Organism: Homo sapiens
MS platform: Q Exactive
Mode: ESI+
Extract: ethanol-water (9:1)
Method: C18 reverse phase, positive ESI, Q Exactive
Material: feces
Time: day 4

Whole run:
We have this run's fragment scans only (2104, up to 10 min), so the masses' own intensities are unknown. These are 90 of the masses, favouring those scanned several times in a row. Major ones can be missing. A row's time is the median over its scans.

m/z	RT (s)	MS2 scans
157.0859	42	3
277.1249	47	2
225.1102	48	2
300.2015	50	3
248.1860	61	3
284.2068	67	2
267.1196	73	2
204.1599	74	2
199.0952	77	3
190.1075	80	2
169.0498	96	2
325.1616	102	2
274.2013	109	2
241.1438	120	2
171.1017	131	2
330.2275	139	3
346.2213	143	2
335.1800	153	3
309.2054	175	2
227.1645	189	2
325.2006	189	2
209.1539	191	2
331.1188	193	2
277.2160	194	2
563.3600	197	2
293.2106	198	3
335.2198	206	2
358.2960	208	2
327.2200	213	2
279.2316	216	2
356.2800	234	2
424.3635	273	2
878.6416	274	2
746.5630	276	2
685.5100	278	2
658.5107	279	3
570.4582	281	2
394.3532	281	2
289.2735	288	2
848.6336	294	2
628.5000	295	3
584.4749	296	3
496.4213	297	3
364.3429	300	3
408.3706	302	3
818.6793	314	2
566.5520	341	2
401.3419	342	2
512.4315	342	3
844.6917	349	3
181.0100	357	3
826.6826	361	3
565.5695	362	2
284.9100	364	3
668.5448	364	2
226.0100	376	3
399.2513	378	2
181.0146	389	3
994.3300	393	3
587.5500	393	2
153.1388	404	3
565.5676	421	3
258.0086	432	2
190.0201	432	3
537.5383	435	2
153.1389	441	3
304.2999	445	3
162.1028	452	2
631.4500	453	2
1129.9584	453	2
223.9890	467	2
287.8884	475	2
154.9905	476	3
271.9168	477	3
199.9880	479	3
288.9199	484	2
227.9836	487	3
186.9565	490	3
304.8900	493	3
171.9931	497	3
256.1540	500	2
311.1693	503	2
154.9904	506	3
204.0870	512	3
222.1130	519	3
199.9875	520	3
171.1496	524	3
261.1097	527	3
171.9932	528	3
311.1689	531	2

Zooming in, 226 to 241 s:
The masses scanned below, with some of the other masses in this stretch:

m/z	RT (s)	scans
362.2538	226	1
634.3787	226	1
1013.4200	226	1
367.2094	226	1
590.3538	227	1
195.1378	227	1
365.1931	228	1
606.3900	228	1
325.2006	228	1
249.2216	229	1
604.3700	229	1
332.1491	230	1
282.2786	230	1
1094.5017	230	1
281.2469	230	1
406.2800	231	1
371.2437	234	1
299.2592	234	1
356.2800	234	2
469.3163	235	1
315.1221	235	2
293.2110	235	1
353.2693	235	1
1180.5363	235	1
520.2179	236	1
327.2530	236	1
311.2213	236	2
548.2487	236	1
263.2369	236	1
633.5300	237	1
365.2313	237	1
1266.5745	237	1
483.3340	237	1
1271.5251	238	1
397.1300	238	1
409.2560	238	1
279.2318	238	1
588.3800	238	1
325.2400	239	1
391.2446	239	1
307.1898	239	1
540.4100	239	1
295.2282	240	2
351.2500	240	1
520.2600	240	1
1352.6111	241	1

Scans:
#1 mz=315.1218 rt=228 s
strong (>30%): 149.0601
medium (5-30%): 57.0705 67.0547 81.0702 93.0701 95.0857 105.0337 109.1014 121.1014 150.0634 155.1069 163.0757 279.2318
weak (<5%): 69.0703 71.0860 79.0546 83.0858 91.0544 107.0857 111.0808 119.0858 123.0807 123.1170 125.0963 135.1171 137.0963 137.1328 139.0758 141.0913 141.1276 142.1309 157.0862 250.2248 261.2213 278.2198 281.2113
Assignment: Likely formula C18H18O5 ([M+H]+, ion C18H19O5+). This scan alone may not settle the call. Confidence 0.77.
Possible structures for C18H18O5 [M+H]+ (probability):
Diethylene glycol dibenzoate, O=C(OCCOCCOC(=O)c1ccccc1)c1ccccc1, p=0.31
not listed, p=0.69
Fragment ions:
163.0757 C10H11O2+ loss of C8H8O3
149.0601 C9H9O2+ loss of C9H10O3
121.1014 C9H13+ loss of C9H6O5
109.1014 C8H13+
105.0337 C7H5O+
95.0857 C7H11+
93.0701 C7H9+
81.0702 C6H9+
71.0860 C5H11+
67.0547 C5H7+
57.0705 C4H9+

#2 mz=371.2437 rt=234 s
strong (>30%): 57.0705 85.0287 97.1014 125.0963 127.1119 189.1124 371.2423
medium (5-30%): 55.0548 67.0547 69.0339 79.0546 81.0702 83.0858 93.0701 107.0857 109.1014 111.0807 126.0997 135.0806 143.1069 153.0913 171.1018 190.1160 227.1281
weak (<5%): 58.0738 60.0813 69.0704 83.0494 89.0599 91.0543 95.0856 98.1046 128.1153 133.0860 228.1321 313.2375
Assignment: Ion formula probably C20H35O6+. Confidence 0.88.
Fragment ions:
371.2423 precursor
227.1281 C12H19O4+ loss of C8H16O2
189.1124 C9H17O4+ loss of C11H18O2
171.1018 C9H15O3+
153.0913 C9H13O2+
143.1069 C8H15O2+
135.0806 C9H11O+
127.1119 C8H15O+
125.0963 C8H13O+
111.0807 C7H11O+
109.1014 C8H13+
107.0857 C8H11+
97.1014 C7H13+
93.0701 C7H9+
89.0599 C4H9O2+
85.0287 C4H5O2+
83.0858 C6H11+
81.0702 C6H9+
79.0546 C6H7+
69.0704 C5H9+
69.0339 C4H5O+
67.0547 C5H7+
57.0705 C4H9+
55.0548 C4H7+

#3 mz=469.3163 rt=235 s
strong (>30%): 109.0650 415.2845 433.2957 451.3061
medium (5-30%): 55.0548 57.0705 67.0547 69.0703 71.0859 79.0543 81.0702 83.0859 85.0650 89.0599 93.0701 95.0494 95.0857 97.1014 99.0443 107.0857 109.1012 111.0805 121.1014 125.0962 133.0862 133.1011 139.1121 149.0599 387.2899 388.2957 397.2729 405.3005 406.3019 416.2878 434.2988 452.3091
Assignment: Ion formula probably C23H49O7S+. This scan alone may not settle the call. Confidence 0.65.
Fragment ions:
149.0599 C9H9O2+
139.1121 C9H15O+
133.1011 C10H13+
133.0862 C6H13O3+
125.0962 C8H13O+
121.1014 C9H13+
111.0805 C7H11O+
109.1012 C8H13+
109.0650 C7H9O+
107.0857 C8H11+
99.0443 C5H7O2+
97.1014 C7H13+
95.0857 C7H11+
95.0494 C6H7O+
93.0701 C7H9+
89.0599 C4H9O2+
85.0650 C5H9O+
83.0859 C6H11+
81.0702 C6H9+
79.0543 C6H7+
71.0859 C5H11+
69.0703 C5H9+
67.0547 C5H7+
57.0705 C4H9+
55.0548 C4H7+

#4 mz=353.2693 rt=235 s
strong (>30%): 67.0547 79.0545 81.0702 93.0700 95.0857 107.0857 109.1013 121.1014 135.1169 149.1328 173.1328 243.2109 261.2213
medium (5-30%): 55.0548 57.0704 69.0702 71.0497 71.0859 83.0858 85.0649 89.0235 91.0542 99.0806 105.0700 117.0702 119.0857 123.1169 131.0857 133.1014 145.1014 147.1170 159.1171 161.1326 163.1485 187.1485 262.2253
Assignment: A weak lead: MG 18:3, C21H36O4, [M+H]+. Confidence 0.57.
Fragment ions:
261.2213 C18H29O+ loss of C3H8O3
243.2109 C18H27+
187.1485 C14H19+
173.1328 C13H17+
163.1485 C12H19+ loss of C9H18O4
161.1326 C12H17+ loss of C9H20O4
159.1171 C12H15+
149.1328 C11H17+
147.1170 C11H15+
145.1014 C11H13+
135.1169 C10H15+
133.1014 C10H13+
131.0857 C10H11+
123.1169 C9H15+
121.1014 C9H13+
119.0857 C9H11+
117.0702 C9H9+
109.1013 C8H13+
107.0857 C8H11+
105.0700 C8H9+
99.0806 C6H11O+
95.0857 C7H11+
93.0700 C7H9+
91.0542 C7H7+
89.0235 C3H5O3+
85.0649 C5H9O+
83.0858 C6H11+
81.0702 C6H9+
79.0545 C6H7+
71.0859 C5H11+
71.0497 C4H7O+
69.0702 C5H9+
67.0547 C5H7+
57.0704 C4H9+
55.0548 C4H7+

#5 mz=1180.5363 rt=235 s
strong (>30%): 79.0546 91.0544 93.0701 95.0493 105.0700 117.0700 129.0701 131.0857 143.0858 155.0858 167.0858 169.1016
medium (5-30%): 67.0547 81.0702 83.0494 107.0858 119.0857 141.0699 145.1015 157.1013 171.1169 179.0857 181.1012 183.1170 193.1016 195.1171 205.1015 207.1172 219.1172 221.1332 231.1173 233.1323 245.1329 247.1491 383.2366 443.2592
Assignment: Low-mass fragments fit 171.1169 C13H15+, 169.1016 C13H13+, 157.1013 C12H13+, 155.0858 C12H11+, 145.1015 C11H13+, 143.0858 C11H11+, 141.0699 C11H9+, 131.0857 C10H11+, 129.0701 C10H9+, 119.0857 C9H11+, 117.0700 C9H9+, 107.0858 C8H11+, 105.0700 C8H9+, 93.0701 C7H9+, 91.0544 C7H7+, 81.0702 C6H9+, 79.0546 C6H7+, 67.0547 C5H7+. No formula scored well. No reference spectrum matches.

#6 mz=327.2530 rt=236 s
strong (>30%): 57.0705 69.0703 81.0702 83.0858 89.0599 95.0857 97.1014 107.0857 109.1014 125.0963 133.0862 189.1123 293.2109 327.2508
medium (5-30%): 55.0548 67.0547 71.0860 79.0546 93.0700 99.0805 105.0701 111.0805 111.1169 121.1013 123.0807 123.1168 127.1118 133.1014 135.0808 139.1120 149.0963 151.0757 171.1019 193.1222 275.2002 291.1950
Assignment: Tentative formulas, best first: C19H35O4+ 0.83. The first would be C19H34O4 as [M+H]+. Assuming C19H35O4+: fragment formulas: 293.2109 C18H29O3+, 275.2002 C18H27O2+, 189.1123 C9H17O4+, 171.1019 C9H15O3+, 151.0757 C9H11O2+, 149.0963 C10H13O+, 139.1120 C9H15O+, 135.0808 C9H11O+, 133.1014 C10H13+, 127.1118 C8H15O+, 125.0963 C8H13O+, 123.1168 C9H15+, 123.0807 C8H11O+, 121.1013 C9H13+, 111.1169 C8H15+, 111.0805 C7H11O+, 109.1014 C8H13+, 107.0857 C8H11+, 105.0701 C8H9+, 99.0805 C6H11O+, 97.1014 C7H13+, 95.0857 C7H11+, 93.0700 C7H9+, 83.0858 C6H11+, 81.0702 C6H9+, 79.0546 C6H7+, 71.0860 C5H11+, 69.0703 C5H9+, 67.0547 C5H7+, 57.0705 C4H9+, 55.0548 C4H7+. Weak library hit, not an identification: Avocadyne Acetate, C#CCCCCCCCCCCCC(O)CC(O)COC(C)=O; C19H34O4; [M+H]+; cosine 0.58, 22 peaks. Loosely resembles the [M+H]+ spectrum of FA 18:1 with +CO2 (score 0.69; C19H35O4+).

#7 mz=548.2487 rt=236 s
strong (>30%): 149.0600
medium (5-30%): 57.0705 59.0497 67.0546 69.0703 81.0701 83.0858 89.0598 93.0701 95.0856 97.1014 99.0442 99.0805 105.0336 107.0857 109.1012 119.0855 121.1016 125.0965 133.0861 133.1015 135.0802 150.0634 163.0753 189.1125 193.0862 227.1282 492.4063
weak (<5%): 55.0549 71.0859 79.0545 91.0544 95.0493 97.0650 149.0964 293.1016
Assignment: Ion formula probably C28H38NO10+. Confidence 0.57.
Fragment ions:
293.1016 C15H17O6+
227.1282 C12H19O4+
193.0862 C11H13O3+
189.1125 C9H17O4+
163.0753 C10H11O2+
149.0600 C9H9O2+
135.0802 C9H11O+
133.1015 C10H13+
133.0861 C6H13O3+
125.0965 C8H13O+
121.1016 C9H13+
119.0855 C9H11+
109.1012 C8H13+
107.0857 C8H11+
105.0336 C7H5O+
99.0805 C6H11O+
99.0442 C5H7O2+
97.1014 C7H13+
97.0650 C6H9O+
95.0856 C7H11+
95.0493 C6H7O+
93.0701 C7H9+
89.0598 C4H9O2+
83.0858 C6H11+
81.0701 C6H9+
79.0545 C6H7+
71.0859 C5H11+
69.0703 C5H9+
67.0546 C5H7+
59.0497 C3H7O+
57.0705 C4H9+

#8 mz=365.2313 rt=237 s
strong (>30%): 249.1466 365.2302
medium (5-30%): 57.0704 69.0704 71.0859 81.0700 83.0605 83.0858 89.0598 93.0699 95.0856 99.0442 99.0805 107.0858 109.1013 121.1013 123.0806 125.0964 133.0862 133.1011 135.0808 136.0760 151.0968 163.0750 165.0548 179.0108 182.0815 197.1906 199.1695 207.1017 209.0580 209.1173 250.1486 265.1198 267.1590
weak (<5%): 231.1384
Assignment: Ion formula probably C21H33O5+. This scan alone may not settle the call. Confidence 0.80.
Fragment ions:
365.2302 precursor
267.1590 C15H23O4+ loss of C6H10O
231.1384 C15H19O2+ loss of C6H14O3
209.1173 C12H17O3+ loss of C9H16O2
207.1017 C12H15O3+ loss of C9H18O2
199.1695 C12H23O2+ loss of C9H10O3
197.1906 C13H25O+ loss of C8H8O4
165.0548 C9H9O3+
163.0750 C10H11O2+
151.0968 C6H15O4+
135.0808 C9H11O+
133.1011 C10H13+
125.0964 C8H13O+
123.0806 C8H11O+
121.1013 C9H13+
109.1013 C8H13+
107.0858 C8H11+
99.0805 C6H11O+
99.0442 C5H7O2+
95.0856 C7H11+
93.0699 C7H9+
83.0858 C6H11+
81.0700 C6H9+
71.0859 C5H11+
69.0704 C5H9+
57.0704 C4H9+

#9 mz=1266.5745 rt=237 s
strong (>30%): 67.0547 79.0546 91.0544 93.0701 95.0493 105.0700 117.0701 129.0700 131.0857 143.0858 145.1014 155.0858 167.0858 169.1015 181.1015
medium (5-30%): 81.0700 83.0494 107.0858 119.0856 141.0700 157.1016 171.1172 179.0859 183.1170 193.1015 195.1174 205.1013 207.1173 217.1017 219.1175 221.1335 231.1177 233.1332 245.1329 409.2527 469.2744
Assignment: Low-mass fragments fit 171.1172 C13H15+, 169.1015 C13H13+, 157.1016 C12H13+, 155.0858 C12H11+, 145.1014 C11H13+, 143.0858 C11H11+, 141.0700 C11H9+, 131.0857 C10H11+, 129.0700 C10H9+, 119.0856 C9H11+, 117.0701 C9H9+, 107.0858 C8H11+, 105.0700 C8H9+, 93.0701 C7H9+, 91.0544 C7H7+, 81.0700 C6H9+, 79.0546 C6H7+, 67.0547 C5H7+. No formula scored well. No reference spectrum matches.

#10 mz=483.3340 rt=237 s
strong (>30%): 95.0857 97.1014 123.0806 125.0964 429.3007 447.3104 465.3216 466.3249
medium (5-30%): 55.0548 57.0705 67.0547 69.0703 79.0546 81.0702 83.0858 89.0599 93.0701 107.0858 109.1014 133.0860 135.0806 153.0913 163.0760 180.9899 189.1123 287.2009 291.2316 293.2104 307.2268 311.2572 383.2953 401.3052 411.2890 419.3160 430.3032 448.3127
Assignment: Ion formula probably C27H47O7+. This scan alone may not settle the call. Confidence 0.88.
Fragment ions:
465.3216 C27H45O6+ loss of H2O
447.3104 C27H43O5+ loss of 2 H2O
429.3007 C27H41O4+ loss of 3 H2O
419.3160 C26H43O4+ loss of CH2O2 + H2O
411.2890 C27H39O3+
401.3052 C26H41O3+
383.2953 C26H39O2+
311.2572 C19H35O3+ loss of C8H12O4
307.2268 C19H31O3+ loss of C8H16O4
293.2104 C18H29O3+ loss of C9H18O4
291.2316 C19H31O2+ loss of C8H16O5
189.1123 C9H17O4+
163.0760 C10H11O2+
153.0913 C9H13O2+
135.0806 C9H11O+
125.0964 C8H13O+
123.0806 C8H11O+
109.1014 C8H13+
107.0858 C8H11+
97.1014 C7H13+
95.0857 C7H11+
93.0701 C7H9+
83.0858 C6H11+
81.0702 C6H9+
79.0546 C6H7+
69.0703 C5H9+
67.0547 C5H7+
57.0705 C4H9+
55.0548 C4H7+

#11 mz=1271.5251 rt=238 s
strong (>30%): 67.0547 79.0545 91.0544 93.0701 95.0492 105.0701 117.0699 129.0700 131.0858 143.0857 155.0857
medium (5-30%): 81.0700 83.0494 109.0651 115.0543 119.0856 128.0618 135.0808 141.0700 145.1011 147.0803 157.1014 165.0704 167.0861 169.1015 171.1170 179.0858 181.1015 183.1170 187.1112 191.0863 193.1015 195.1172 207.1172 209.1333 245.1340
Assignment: Low-mass fragments fit 171.1170 C13H15+, 169.1015 C13H13+, 157.1014 C12H13+, 155.0857 C12H11+, 145.1011 C11H13+, 143.0857 C11H11+, 141.0700 C11H9+, 131.0858 C10H11+, 129.0700 C10H9+, 119.0856 C9H11+, 117.0699 C9H9+, 115.0543 C9H7+, 105.0701 C8H9+, 93.0701 C7H9+, 91.0544 C7H7+, 81.0700 C6H9+, 79.0545 C6H7+, 67.0547 C5H7+. No formula scored well. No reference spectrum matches.

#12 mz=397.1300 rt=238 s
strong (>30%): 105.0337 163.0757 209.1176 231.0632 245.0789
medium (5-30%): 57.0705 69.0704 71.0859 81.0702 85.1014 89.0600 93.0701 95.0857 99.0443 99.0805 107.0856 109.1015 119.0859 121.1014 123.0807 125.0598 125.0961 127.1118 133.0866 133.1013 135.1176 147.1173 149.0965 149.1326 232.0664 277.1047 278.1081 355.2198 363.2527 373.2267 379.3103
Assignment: Low-mass fragments fit 149.1326 C11H17+, 147.1173 C11H15+, 135.1176 C10H15+, 133.1013 C10H13+, 133.0866 C6H13O3+, 121.1014 C9H13+, 119.0859 C9H11+, 109.1015 C8H13+, 107.0856 C8H11+, 95.0857 C7H11+, 93.0701 C7H9+, 89.0600 C4H9O2+, 85.1014 C6H13+, 81.0702 C6H9+, 71.0859 C5H11+, 69.0704 C5H9+, 57.0705 C4H9+. Tentative formulas, best first: C23H17N4O3+ 0.15. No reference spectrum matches.

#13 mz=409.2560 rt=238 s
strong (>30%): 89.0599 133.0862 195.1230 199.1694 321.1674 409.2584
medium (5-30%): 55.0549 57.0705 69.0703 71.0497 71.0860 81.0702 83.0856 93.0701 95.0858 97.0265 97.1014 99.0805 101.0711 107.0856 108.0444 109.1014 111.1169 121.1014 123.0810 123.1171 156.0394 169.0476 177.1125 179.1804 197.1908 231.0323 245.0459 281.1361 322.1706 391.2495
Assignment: Ion formula probably C21H38NaO6+. Another ion of the same compound would help confirm this. Confidence 0.67.
Fragment ions:
409.2584 precursor
321.1674 C16H26NaO5+ loss of C5H12O
281.1361 C13H22NaO5+ loss of C8H16O
199.1694 C12H23O2+
197.1908 C13H25O+
195.1230 C8H19O5+
179.1804 C13H23+
169.0476 C6H10NaO4+
123.1171 C9H15+
123.0810 C8H11O+
121.1014 C9H13+
111.1169 C8H15+
109.1014 C8H13+
107.0856 C8H11+
99.0805 C6H11O+
97.1014 C7H13+
97.0265 C3H6NaO2+
95.0858 C7H11+
93.0701 C7H9+
83.0856 C6H11+
81.0702 C6H9+
71.0860 C5H11+
71.0497 C4H7O+
69.0703 C5H9+
57.0705 C4H9+
55.0549 C4H7+

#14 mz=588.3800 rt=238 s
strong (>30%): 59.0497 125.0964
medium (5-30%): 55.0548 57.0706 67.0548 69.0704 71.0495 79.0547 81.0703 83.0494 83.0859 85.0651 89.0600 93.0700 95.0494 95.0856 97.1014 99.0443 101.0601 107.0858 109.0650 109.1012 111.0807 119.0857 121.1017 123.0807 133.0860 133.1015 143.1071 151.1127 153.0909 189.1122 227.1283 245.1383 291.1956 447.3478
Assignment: Likely formula C30H50O10 ([M+NH4]+, ion C30H54NO10+). Confidence 0.86.
Fragment ions:
447.3478 C28H47O4+ loss of C2H7NO6
291.1956 C18H27O3+
245.1383 C12H21O5+
227.1283 C12H19O4+
189.1122 C9H17O4+
153.0909 C9H13O2+
151.1127 C10H15O+
143.1071 C8H15O2+
133.1015 C10H13+
133.0860 C6H13O3+
125.0964 C8H13O+
123.0807 C8H11O+
121.1017 C9H13+
119.0857 C9H11+
111.0807 C7H11O+
109.1012 C8H13+
109.0650 C7H9O+
107.0858 C8H11+
101.0601 C5H9O2+
99.0443 C5H7O2+
97.1014 C7H13+
95.0856 C7H11+
95.0494 C6H7O+
93.0700 C7H9+
89.0600 C4H9O2+
85.0651 C5H9O+
83.0859 C6H11+
83.0494 C5H7O+
81.0703 C6H9+
79.0547 C6H7+
71.0495 C4H7O+
69.0704 C5H9+
67.0548 C5H7+
59.0497 C3H7O+
57.0706 C4H9+
55.0548 C4H7+

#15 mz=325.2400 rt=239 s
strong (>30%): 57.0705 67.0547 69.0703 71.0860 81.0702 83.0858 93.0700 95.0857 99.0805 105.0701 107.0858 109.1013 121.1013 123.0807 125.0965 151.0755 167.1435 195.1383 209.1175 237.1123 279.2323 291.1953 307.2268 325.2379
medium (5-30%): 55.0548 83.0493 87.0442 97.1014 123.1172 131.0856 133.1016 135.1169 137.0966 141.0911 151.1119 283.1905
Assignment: Ion formula probably C19H33O4+. Confidence 0.72.
Fragment ions:
325.2379 precursor
307.2268 C19H31O3+ loss of H2O
291.1953 C18H27O3+
283.1905 C16H27O4+ loss of C3H6
279.2323 C18H31O2+ loss of CH2O2
209.1175 C12H17O3+ loss of C7H16O
195.1383 C12H19O2+ loss of C7H14O2
167.1435 C11H19O+ loss of C8H14O3
151.1119 C10H15O+ loss of C9H18O3
151.0755 C9H11O2+ loss of C10H22O2
141.0911 C8H13O2+ loss of C11H20O2
137.0966 C9H13O+ loss of C10H20O3
135.1169 C10H15+ loss of C9H18O4
133.1016 C10H13+ loss of C9H20O4
131.0856 C10H11+
125.0965 C8H13O+
123.1172 C9H15+
123.0807 C8H11O+
121.1013 C9H13+
109.1013 C8H13+
107.0858 C8H11+
105.0701 C8H9+
99.0805 C6H11O+
97.1014 C7H13+
95.0857 C7H11+
93.0700 C7H9+
87.0442 C4H7O2+
83.0858 C6H11+
83.0493 C5H7O+
81.0702 C6H9+
71.0860 C5H11+
69.0703 C5H9+
67.0547 C5H7+
57.0705 C4H9+
55.0548 C4H7+

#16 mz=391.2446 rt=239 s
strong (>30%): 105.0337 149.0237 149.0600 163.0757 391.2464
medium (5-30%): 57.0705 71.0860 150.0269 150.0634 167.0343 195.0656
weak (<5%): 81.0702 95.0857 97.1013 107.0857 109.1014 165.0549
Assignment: Likely formula C21H36O5 ([M+Na]+, ion C21H36NaO5+). This scan alone may not settle the call. Confidence 0.86.
Fragment ions:
391.2464 precursor
195.0656 C10H11O4+
167.0343 C8H7O4+
165.0549 C9H9O3+
163.0757 C10H11O2+
149.0600 C9H9O2+
149.0237 C8H5O3+
105.0337 C7H5O+
71.0860 C5H11+
57.0705 C4H9+

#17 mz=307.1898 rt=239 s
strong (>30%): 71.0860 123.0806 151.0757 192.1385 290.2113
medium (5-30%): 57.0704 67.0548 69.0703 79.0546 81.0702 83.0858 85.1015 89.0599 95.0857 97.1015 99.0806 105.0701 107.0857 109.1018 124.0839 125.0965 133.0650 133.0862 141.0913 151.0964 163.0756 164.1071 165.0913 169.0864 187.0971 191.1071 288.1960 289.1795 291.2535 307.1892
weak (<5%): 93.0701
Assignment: Ion formula probably C18H27O4+. This scan alone may not settle the call. Confidence 0.87.
Fragment ions:
307.1892 precursor
289.1795 C18H25O3+ loss of H2O
191.1071 C12H15O2+ loss of C6H12O2
187.0971 C9H15O4+ loss of C9H12
169.0864 C9H13O3+ loss of C9H14O
165.0913 C10H13O2+ loss of C8H14O2
163.0756 C10H11O2+ loss of C8H16O2
151.0964 C6H15O4+ loss of C12H12
151.0757 C9H11O2+ loss of C9H16O2
141.0913 C8H13O2+ loss of C10H14O2
133.0650 C9H9O+ loss of C9H18O3
125.0965 C8H13O+ loss of C10H14O3
123.0806 C8H11O+ loss of C10H16O3
109.1018 C8H13+ loss of C10H14O4
107.0857 C8H11+
105.0701 C8H9+
99.0806 C6H11O+
97.1015 C7H13+
95.0857 C7H11+
93.0701 C7H9+
85.1015 C6H13+
83.0858 C6H11+
81.0702 C6H9+
79.0546 C6H7+
71.0860 C5H11+
69.0703 C5H9+
67.0548 C5H7+
57.0704 C4H9+

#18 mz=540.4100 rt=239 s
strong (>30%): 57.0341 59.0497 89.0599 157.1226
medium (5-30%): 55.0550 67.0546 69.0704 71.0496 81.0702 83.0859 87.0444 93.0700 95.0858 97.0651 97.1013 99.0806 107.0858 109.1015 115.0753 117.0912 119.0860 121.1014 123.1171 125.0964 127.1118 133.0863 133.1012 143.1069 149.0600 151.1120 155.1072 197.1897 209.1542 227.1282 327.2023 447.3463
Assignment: Likely formula C27H54O9 ([M+NH4]+, ion C27H58NO9+). Confidence 0.84. Likely class: Organooxygen compounds. This scan alone may not settle the call.
Possible structures for C27H54O9 [M+NH4]+ (probability):
C=CCOCC(C)OCC(C)OCC(C)OCC(C)OCC(C)OCC(C)OCC(C)OCC(C)O (in silico), p=0.16
not listed, p=0.84
Fragment ions:
327.2023 C14H31O8+
227.1282 C12H19O4+
209.1542 C13H21O2+
197.1897 C13H25O+
157.1226 C9H17O2+
155.1072 C9H15O2+
151.1120 C10H15O+
149.0600 C9H9O2+
143.1069 C8H15O2+
133.1012 C10H13+
133.0863 C6H13O3+
127.1118 C8H15O+
125.0964 C8H13O+
123.1171 C9H15+
121.1014 C9H13+
119.0860 C9H11+
117.0912 C6H13O2+
115.0753 C6H11O2+
109.1015 C8H13+
107.0858 C8H11+
99.0806 C6H11O+
97.1013 C7H13+
97.0651 C6H9O+
95.0858 C7H11+
93.0700 C7H9+
89.0599 C4H9O2+
87.0444 C4H7O2+
83.0859 C6H11+
81.0702 C6H9+
71.0496 C4H7O+
69.0704 C5H9+
67.0546 C5H7+
59.0497 C3H7O+
57.0341 C3H5O+
55.0550 C4H7+

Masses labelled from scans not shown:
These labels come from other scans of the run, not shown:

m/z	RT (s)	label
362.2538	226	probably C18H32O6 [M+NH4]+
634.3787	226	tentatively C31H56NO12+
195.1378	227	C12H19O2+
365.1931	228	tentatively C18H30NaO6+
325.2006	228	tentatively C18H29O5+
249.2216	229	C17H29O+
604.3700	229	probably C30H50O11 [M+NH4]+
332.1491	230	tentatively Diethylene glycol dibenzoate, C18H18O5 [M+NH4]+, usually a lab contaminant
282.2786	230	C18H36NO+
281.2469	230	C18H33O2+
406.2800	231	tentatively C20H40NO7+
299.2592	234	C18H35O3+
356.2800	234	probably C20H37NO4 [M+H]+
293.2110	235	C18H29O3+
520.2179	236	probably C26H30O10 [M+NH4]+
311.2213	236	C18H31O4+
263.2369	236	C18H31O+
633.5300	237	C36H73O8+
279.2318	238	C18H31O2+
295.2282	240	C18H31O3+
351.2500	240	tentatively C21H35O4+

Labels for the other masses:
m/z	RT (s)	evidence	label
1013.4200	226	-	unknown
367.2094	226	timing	probably [M+Na]+ of the molecule that gives 362.2538 (C18H32O6)
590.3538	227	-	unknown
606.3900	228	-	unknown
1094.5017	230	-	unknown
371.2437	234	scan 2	tentatively C20H35O6+
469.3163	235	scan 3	tentatively C23H49O7S+
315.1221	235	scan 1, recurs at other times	probably C18H18O5 [M+H]+ (perhaps background, or a peak's tail)
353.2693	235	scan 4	tentatively MG 18:3, C21H36O4 [M+H]+
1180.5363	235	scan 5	unknown
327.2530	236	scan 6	unknown
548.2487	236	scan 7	tentatively C28H38NO10+
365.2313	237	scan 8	tentatively C21H33O5+
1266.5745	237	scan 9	unknown
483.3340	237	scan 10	tentatively C27H47O7+
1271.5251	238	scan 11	unknown
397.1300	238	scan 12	unknown
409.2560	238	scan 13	tentatively C21H38NaO6+
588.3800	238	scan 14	probably C30H50O10 [M+NH4]+
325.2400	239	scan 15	tentatively C19H33O4+
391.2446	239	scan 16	probably C21H36O5 [M+Na]+
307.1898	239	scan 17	tentatively C18H27O4+
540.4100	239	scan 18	probably C27H54O9 [M+NH4]+
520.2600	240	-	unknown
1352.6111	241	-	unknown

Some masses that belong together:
- At 226 s, 2 masses probably come from one molecule, C18H32O6: 362.2538 [M+NH4]+ and 367.2094 [M+Na]+.